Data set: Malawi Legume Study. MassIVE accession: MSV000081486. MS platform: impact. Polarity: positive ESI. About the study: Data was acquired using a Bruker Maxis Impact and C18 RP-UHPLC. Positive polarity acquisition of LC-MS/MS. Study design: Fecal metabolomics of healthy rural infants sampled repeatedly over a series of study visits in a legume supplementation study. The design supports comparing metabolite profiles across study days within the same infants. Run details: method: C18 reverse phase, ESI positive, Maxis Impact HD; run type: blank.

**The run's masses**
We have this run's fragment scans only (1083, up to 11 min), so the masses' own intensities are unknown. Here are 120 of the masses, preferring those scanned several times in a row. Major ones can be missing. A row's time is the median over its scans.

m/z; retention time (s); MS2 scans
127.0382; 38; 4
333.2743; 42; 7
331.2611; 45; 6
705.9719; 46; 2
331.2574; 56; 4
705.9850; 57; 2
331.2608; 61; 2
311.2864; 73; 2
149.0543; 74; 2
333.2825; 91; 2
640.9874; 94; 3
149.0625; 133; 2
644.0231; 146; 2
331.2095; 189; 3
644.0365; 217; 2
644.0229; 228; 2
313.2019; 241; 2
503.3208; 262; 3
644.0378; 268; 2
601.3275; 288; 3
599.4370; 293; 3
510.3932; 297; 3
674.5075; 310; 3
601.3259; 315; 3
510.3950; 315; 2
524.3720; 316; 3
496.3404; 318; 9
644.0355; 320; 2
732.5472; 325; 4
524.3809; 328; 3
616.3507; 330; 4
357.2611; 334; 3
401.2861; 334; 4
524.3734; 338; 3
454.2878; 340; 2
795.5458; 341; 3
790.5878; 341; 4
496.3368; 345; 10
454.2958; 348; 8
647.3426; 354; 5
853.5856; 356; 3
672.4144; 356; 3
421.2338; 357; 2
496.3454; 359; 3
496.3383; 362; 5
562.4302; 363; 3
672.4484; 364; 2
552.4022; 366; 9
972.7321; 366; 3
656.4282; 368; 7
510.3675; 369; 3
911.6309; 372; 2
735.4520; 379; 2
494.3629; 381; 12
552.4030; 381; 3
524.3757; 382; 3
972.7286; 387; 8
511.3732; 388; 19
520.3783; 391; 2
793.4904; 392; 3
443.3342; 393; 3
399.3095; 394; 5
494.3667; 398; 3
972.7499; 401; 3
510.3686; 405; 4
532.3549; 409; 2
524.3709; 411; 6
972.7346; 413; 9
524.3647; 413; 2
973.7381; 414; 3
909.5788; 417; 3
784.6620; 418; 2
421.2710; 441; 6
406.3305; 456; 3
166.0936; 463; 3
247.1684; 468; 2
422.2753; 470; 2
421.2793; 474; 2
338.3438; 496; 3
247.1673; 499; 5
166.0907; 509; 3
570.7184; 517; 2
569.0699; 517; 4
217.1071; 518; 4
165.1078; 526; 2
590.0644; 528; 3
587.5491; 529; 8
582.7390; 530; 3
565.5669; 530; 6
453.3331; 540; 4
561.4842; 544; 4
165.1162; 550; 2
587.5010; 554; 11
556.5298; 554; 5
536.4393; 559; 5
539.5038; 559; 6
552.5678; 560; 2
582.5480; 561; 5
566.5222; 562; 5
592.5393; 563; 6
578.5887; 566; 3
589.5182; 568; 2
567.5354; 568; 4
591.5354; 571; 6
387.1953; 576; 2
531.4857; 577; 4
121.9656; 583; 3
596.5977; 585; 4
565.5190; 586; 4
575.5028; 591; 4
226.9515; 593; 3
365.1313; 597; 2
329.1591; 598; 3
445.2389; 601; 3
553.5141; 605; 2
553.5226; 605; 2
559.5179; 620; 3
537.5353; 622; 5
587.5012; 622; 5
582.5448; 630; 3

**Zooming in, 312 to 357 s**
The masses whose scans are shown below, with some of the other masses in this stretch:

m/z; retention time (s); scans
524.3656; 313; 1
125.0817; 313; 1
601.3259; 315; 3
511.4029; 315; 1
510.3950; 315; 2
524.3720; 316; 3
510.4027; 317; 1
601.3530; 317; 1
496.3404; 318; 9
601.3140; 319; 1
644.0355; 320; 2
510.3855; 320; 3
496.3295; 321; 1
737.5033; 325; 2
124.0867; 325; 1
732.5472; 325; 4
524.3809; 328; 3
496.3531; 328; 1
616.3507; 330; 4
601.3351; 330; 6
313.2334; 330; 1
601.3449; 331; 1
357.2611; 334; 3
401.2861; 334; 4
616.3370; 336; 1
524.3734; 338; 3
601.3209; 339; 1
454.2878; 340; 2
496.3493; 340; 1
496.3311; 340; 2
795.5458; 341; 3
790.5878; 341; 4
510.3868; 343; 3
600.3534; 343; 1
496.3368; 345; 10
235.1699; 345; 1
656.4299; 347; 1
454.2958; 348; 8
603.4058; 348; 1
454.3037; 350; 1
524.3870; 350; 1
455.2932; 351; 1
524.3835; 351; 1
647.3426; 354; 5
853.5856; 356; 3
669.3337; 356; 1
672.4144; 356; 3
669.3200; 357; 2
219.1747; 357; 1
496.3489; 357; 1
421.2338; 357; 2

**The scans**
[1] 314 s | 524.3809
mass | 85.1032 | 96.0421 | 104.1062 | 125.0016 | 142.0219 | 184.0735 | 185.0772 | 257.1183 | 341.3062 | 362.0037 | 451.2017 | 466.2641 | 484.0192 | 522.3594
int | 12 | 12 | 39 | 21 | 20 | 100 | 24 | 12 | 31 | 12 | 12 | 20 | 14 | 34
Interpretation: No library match. No confident formula. By mass alone: 104.1062 C5H14NO+.

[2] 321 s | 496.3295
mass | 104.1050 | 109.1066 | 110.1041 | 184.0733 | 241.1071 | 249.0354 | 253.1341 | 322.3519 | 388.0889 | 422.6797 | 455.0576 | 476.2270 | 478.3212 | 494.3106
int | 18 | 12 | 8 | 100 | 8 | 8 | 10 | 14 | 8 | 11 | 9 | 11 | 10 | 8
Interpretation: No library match. No confident formula.

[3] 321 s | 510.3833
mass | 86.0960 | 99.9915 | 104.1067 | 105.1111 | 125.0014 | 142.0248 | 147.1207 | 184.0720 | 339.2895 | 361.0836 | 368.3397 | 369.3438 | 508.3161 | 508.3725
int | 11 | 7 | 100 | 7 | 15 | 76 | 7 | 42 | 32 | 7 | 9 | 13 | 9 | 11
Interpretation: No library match. No confident formula. By mass alone: 104.1067 C5H14NO+, 86.0960 C5H12N+.

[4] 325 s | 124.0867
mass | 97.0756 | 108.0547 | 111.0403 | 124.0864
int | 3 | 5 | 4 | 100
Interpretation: Likely formula C6H9N3 ([M+H]+, ion C6H10N3+).
Candidates for C6H9N3 [M+H]+, with the chance of each:
- 0.38 Ampyzine, CN(C)c1cnccn1
- 0.03 5-propan-2-yl-1,2,4-triazacyclohexa-3,5,6-triene, CC(C)C1=C=NNC=N1
- 0.59 not listed
Annotated peaks:
- 97.0756: C5H9N2+
- 108.0547: C5H6N3+
- 124.0864: C6H10N3+ precursor

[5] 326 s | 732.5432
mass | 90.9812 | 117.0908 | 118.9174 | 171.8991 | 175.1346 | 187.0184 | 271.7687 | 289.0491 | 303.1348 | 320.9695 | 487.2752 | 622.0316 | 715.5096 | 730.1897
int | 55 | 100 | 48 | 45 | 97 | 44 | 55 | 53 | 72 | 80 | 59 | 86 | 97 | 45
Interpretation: Best ion formula, uncertain: C36H78NO13+. A better scan would help confirm this. Some main peaks are unassigned, so the spectrum may be mixed.

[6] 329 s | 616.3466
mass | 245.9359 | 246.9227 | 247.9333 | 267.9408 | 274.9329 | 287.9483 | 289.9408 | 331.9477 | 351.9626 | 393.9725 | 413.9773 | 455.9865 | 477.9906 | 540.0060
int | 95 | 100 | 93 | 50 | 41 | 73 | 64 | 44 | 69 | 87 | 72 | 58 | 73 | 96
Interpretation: Best ion formula, uncertain: C27H55NO12P+. A better scan would help confirm this. Some main peaks are unassigned, so the spectrum may be mixed.

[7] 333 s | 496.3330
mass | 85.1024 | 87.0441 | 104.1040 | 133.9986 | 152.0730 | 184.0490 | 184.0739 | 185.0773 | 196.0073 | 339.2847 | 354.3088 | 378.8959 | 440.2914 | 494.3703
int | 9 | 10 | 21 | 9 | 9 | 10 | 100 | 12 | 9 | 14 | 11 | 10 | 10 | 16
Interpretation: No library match. No confident formula. By mass alone: 87.0441 C4H7O2+, 85.1024 C6H13+.

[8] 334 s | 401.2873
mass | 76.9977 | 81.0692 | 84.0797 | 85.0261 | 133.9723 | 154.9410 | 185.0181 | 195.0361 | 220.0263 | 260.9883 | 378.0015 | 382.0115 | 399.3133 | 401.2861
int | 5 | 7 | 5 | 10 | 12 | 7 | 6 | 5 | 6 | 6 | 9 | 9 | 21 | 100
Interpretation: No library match. No confident formula. By mass alone: 84.0797 C5H10N+.

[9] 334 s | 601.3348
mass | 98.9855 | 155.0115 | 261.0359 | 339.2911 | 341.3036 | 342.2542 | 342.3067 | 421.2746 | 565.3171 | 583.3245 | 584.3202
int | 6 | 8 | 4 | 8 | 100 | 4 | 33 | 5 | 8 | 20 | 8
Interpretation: Likely the lipid LPI 18:0 (C27H53O12P, [M+H]+).
Annotated peaks:
- 98.9855: H4O4P+
- 155.0115: C3H8O5P+
- 261.0359: C6H14O9P+
- 339.2911: C21H39O3+
- 341.3036: C21H41O3+
- 421.2746: C21H42O6P+
- 565.3171: C27H50O10P+
- 583.3245: C27H52O11P+

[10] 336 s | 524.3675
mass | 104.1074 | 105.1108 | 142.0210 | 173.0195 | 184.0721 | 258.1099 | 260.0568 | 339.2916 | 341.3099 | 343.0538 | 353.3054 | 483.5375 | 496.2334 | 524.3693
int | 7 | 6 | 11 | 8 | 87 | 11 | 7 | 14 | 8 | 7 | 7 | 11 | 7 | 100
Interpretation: The ion is C26H55NO7P+. A better scan would help confirm this.
Annotated peaks:
- 104.1074: C5H14NO+
- 184.0721: C5H15NO4P+
- 258.1099: C8H21NO6P+
- 353.3054: C22H41O3+
- 524.3693: C26H55NO7P+ precursor

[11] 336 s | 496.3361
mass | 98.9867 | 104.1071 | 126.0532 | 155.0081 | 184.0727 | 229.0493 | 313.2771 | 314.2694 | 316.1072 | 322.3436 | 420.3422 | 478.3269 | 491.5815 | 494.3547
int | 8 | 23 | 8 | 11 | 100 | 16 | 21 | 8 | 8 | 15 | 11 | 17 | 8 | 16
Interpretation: Best ion formula, uncertain: C24H51NO7P+. A better scan would help confirm this.
Annotated peaks:
- 104.1071: C5H14NO+
- 184.0727: C5H15NO4P+
- 314.2694: C18H36NO3+
- 478.3269: C24H49NO6P+

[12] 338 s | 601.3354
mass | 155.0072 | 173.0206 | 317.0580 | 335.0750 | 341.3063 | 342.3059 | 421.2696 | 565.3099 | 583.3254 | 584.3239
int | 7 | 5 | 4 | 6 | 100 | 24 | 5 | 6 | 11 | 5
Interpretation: Likely the lipid LPI 18:0 (C27H53O12P, [M+H]+).
Annotated peaks:
- 173.0206: C3H10O6P+
- 335.0750: C9H20O11P+
- 341.3063: C21H41O3+
- 421.2696: C21H42O6P+
- 565.3099: C27H50O10P+
- 583.3254: C27H52O11P+

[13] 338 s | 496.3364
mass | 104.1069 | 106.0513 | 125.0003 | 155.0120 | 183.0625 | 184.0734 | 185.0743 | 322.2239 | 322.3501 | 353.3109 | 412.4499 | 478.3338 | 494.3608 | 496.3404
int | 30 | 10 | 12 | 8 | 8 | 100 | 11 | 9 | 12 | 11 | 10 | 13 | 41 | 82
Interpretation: Best ion formula, uncertain: C24H51NO7P+. Class: Glycerophospholipids.
Annotated peaks:
- 104.1069: C5H14NO+
- 125.0003: C2H6O4P+
- 184.0734: C5H15NO4P+
- 496.3404: C24H51NO7P+ precursor

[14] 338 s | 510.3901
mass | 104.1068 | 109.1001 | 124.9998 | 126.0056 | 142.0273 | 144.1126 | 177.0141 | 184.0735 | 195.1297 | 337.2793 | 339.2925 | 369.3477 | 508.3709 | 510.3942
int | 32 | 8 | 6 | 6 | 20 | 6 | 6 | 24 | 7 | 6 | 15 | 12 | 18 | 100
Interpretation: Best ion formula, uncertain: C26H57NO6P+.

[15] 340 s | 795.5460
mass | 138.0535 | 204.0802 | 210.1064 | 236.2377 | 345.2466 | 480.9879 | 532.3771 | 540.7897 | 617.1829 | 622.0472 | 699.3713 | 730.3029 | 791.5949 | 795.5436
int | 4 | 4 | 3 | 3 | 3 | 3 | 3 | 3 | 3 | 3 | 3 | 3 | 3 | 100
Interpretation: Best ion formula, uncertain: C39H80NaO14+. This ion alone may not settle the call.

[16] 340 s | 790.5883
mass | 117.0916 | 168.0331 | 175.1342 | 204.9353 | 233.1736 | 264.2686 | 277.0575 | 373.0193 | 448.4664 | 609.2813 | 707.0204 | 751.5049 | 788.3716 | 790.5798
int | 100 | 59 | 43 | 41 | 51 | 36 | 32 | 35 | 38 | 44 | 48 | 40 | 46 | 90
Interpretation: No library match. No confident formula.

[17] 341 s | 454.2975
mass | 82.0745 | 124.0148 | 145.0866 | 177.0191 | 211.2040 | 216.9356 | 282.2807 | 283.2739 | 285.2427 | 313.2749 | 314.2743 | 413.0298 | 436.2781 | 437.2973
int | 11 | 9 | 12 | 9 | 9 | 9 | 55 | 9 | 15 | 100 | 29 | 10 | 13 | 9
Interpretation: Best ion formula, uncertain: C28H40NO4+. A better scan would help confirm this.

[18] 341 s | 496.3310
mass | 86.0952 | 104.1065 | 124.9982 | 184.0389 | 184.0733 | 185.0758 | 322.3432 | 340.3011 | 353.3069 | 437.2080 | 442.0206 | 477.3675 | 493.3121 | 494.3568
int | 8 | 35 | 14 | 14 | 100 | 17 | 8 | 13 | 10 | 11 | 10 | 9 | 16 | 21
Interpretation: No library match. No confident formula. By mass alone: 104.1065 C5H14NO+, 86.0952 C5H12N+.

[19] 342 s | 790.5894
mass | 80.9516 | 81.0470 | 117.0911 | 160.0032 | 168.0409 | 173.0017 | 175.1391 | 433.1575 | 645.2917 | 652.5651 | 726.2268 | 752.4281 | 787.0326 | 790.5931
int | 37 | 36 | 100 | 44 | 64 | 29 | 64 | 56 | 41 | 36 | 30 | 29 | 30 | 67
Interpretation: Best ion formula, uncertain: C39H84NO14+. This ion alone may not settle the call.

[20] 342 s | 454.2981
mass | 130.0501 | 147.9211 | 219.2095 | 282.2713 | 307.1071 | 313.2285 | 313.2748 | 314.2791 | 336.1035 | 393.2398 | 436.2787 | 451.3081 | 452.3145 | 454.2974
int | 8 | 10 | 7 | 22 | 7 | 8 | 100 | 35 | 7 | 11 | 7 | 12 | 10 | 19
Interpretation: Best ion formula, uncertain: C28H40NO4+. A better scan would help confirm this.

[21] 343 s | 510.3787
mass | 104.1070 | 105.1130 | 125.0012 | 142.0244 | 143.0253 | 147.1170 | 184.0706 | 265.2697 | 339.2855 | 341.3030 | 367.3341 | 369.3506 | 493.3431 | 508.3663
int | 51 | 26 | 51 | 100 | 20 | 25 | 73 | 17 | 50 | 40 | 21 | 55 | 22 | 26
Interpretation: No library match. No confident formula. By mass alone: 147.1170 C11H15+, 105.1130 C3H13N4+, 104.1070 C5H14NO+.

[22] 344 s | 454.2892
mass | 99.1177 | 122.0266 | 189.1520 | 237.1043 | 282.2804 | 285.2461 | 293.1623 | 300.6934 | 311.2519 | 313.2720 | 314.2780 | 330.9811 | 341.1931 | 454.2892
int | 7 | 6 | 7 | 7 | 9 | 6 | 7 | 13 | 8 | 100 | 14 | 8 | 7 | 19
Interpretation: The ion is C21H45NO7P+. Class: Glycerophospholipids. A better scan would help confirm this.
Annotated peaks:
- 99.1177: C7H15+
- 282.2804: C18H36NO+
- 313.2720: C19H37O3+
- 454.2892: C21H45NO7P+ precursor

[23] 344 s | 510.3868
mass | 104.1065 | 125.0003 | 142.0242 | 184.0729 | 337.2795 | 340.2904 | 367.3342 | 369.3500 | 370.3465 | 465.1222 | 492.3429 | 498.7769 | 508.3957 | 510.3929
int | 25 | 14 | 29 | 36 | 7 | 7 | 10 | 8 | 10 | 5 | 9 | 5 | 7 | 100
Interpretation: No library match. No confident formula. By mass alone: 104.1065 C5H14NO+.

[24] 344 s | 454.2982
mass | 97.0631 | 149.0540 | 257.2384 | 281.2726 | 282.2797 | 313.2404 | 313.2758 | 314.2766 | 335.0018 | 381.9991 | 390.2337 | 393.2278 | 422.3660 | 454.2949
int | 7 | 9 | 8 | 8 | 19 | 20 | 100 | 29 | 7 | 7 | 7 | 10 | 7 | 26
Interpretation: Best ion formula, uncertain: C28H40NO4+. A better scan would help confirm this.

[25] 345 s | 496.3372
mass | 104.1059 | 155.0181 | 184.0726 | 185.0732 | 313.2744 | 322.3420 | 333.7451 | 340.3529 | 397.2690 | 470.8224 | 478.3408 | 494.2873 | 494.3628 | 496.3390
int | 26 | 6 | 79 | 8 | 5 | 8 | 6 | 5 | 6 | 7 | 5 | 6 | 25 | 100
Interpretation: Best ion formula, uncertain: C24H51NO7P+. Class: Glycerophospholipids.
Annotated peaks:
- 104.1059: C5H14NO+
- 184.0726: C5H15NO4P+
- 313.2744: C19H37O3+
- 397.2690: C19H42O6P+
- 496.3390: C24H51NO7P+ precursor

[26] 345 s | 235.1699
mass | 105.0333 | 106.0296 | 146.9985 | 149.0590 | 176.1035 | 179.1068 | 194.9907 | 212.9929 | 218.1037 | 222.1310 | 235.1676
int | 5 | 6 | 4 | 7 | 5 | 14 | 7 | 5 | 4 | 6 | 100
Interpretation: Likely formula C15H22O2 ([M+H]+, ion C15H23O2+).

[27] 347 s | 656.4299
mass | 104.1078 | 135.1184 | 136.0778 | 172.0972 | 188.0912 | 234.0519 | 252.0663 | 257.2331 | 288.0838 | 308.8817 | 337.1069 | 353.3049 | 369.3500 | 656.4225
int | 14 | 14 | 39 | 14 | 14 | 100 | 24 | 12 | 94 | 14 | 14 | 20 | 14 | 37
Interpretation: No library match. No confident formula. By mass alone: 104.1078 C5H14NO+.

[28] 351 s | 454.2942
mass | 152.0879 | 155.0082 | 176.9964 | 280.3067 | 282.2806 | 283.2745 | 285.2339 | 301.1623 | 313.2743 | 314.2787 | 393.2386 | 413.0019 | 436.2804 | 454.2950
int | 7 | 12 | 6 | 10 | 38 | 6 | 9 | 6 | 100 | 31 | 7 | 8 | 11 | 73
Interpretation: LPE 16:0, C21H44NO7P, [M+H]+; lysophosphatidylethanolamine by its class-specific fragments. Branching and the place of the chain on the backbone are not determined.
Annotated peaks:
- 282.2806: C18H36NO+
- 313.2743: C19H37O3+
- 393.2386: C19H38O6P+
- 436.2804: C21H43NO6P+
- 454.2950: C21H45NO7P+ precursor

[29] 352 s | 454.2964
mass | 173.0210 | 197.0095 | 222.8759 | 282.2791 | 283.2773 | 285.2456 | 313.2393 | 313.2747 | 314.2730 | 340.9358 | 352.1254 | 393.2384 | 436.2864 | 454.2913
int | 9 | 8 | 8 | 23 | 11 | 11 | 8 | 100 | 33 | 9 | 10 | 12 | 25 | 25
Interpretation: Likely the lipid LPE 16:0 (C21H44NO7P, [M+H]+). A better scan would help confirm this.
Annotated peaks:
- 173.0210: C3H10O6P+
- 282.2791: C18H36NO+
- 313.2393: C18H33O4+
- 313.2747: C19H37O3+
- 393.2384: C19H38O6P+
- 454.2913: C21H45NO7P+ precursor

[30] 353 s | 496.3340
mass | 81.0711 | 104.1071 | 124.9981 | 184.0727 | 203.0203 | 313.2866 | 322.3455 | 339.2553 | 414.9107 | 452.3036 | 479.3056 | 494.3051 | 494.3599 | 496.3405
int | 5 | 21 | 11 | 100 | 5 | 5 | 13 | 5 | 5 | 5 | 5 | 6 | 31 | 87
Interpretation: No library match. No confident formula. By mass alone: 104.1071 C5H14NO+, 81.0711 C6H9+.

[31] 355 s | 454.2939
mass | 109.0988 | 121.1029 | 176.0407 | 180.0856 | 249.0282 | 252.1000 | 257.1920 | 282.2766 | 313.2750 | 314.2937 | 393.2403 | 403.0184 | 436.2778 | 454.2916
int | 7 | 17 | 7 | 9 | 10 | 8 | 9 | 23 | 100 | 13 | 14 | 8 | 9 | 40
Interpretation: Lipid: LPE 16:0 (C21H44NO7P, [M+H]+).
Annotated peaks:
- 252.1000: C9H19NO5P+
- 257.1920: C18H25O+
- 313.2750: C19H37O3+
- 393.2403: C19H38O6P+
- 454.2916: C21H45NO7P+ precursor

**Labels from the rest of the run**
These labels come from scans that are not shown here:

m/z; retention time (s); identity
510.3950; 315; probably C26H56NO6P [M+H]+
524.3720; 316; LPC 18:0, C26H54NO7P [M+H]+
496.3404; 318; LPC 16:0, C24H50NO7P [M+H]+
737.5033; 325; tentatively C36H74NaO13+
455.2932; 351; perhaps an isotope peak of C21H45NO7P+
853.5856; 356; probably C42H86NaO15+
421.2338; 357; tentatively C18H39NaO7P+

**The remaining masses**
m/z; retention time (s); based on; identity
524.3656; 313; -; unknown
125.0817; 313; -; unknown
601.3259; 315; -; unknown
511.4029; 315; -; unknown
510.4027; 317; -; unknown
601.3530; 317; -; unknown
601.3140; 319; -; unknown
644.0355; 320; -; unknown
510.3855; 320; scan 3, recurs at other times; unknown (perhaps background, or a peak's tail)
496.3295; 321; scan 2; unknown
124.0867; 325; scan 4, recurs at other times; probably C6H9N3 [M+H]+ (perhaps background, or a peak's tail)
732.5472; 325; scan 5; tentatively C36H78NO13+ (the spectrum may be mixed)
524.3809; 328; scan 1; unknown
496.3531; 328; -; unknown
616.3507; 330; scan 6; tentatively C27H55NO12P+ (the spectrum may be mixed)
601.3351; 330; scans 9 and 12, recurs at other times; likely LPI 18:0, C27H53O12P [M+H]+ (perhaps background, or a peak's tail)
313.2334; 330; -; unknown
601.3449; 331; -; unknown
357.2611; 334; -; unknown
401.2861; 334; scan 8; unknown
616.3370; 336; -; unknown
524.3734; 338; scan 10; probably C26H55NO7P+
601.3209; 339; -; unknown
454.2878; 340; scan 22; probably C21H45NO7P+
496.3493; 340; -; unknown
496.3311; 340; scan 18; unknown
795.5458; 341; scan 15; tentatively C39H80NaO14+
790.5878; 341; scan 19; tentatively C39H84NO14+
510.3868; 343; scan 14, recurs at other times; tentatively C26H57NO6P+ (perhaps background, or a peak's tail)
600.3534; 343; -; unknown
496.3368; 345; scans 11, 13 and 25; tentatively C24H51NO7P+
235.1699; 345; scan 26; probably C15H22O2 [M+H]+
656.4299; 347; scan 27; unknown
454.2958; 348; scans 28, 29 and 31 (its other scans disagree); LPE 16:0, C21H44NO7P [M+H]+
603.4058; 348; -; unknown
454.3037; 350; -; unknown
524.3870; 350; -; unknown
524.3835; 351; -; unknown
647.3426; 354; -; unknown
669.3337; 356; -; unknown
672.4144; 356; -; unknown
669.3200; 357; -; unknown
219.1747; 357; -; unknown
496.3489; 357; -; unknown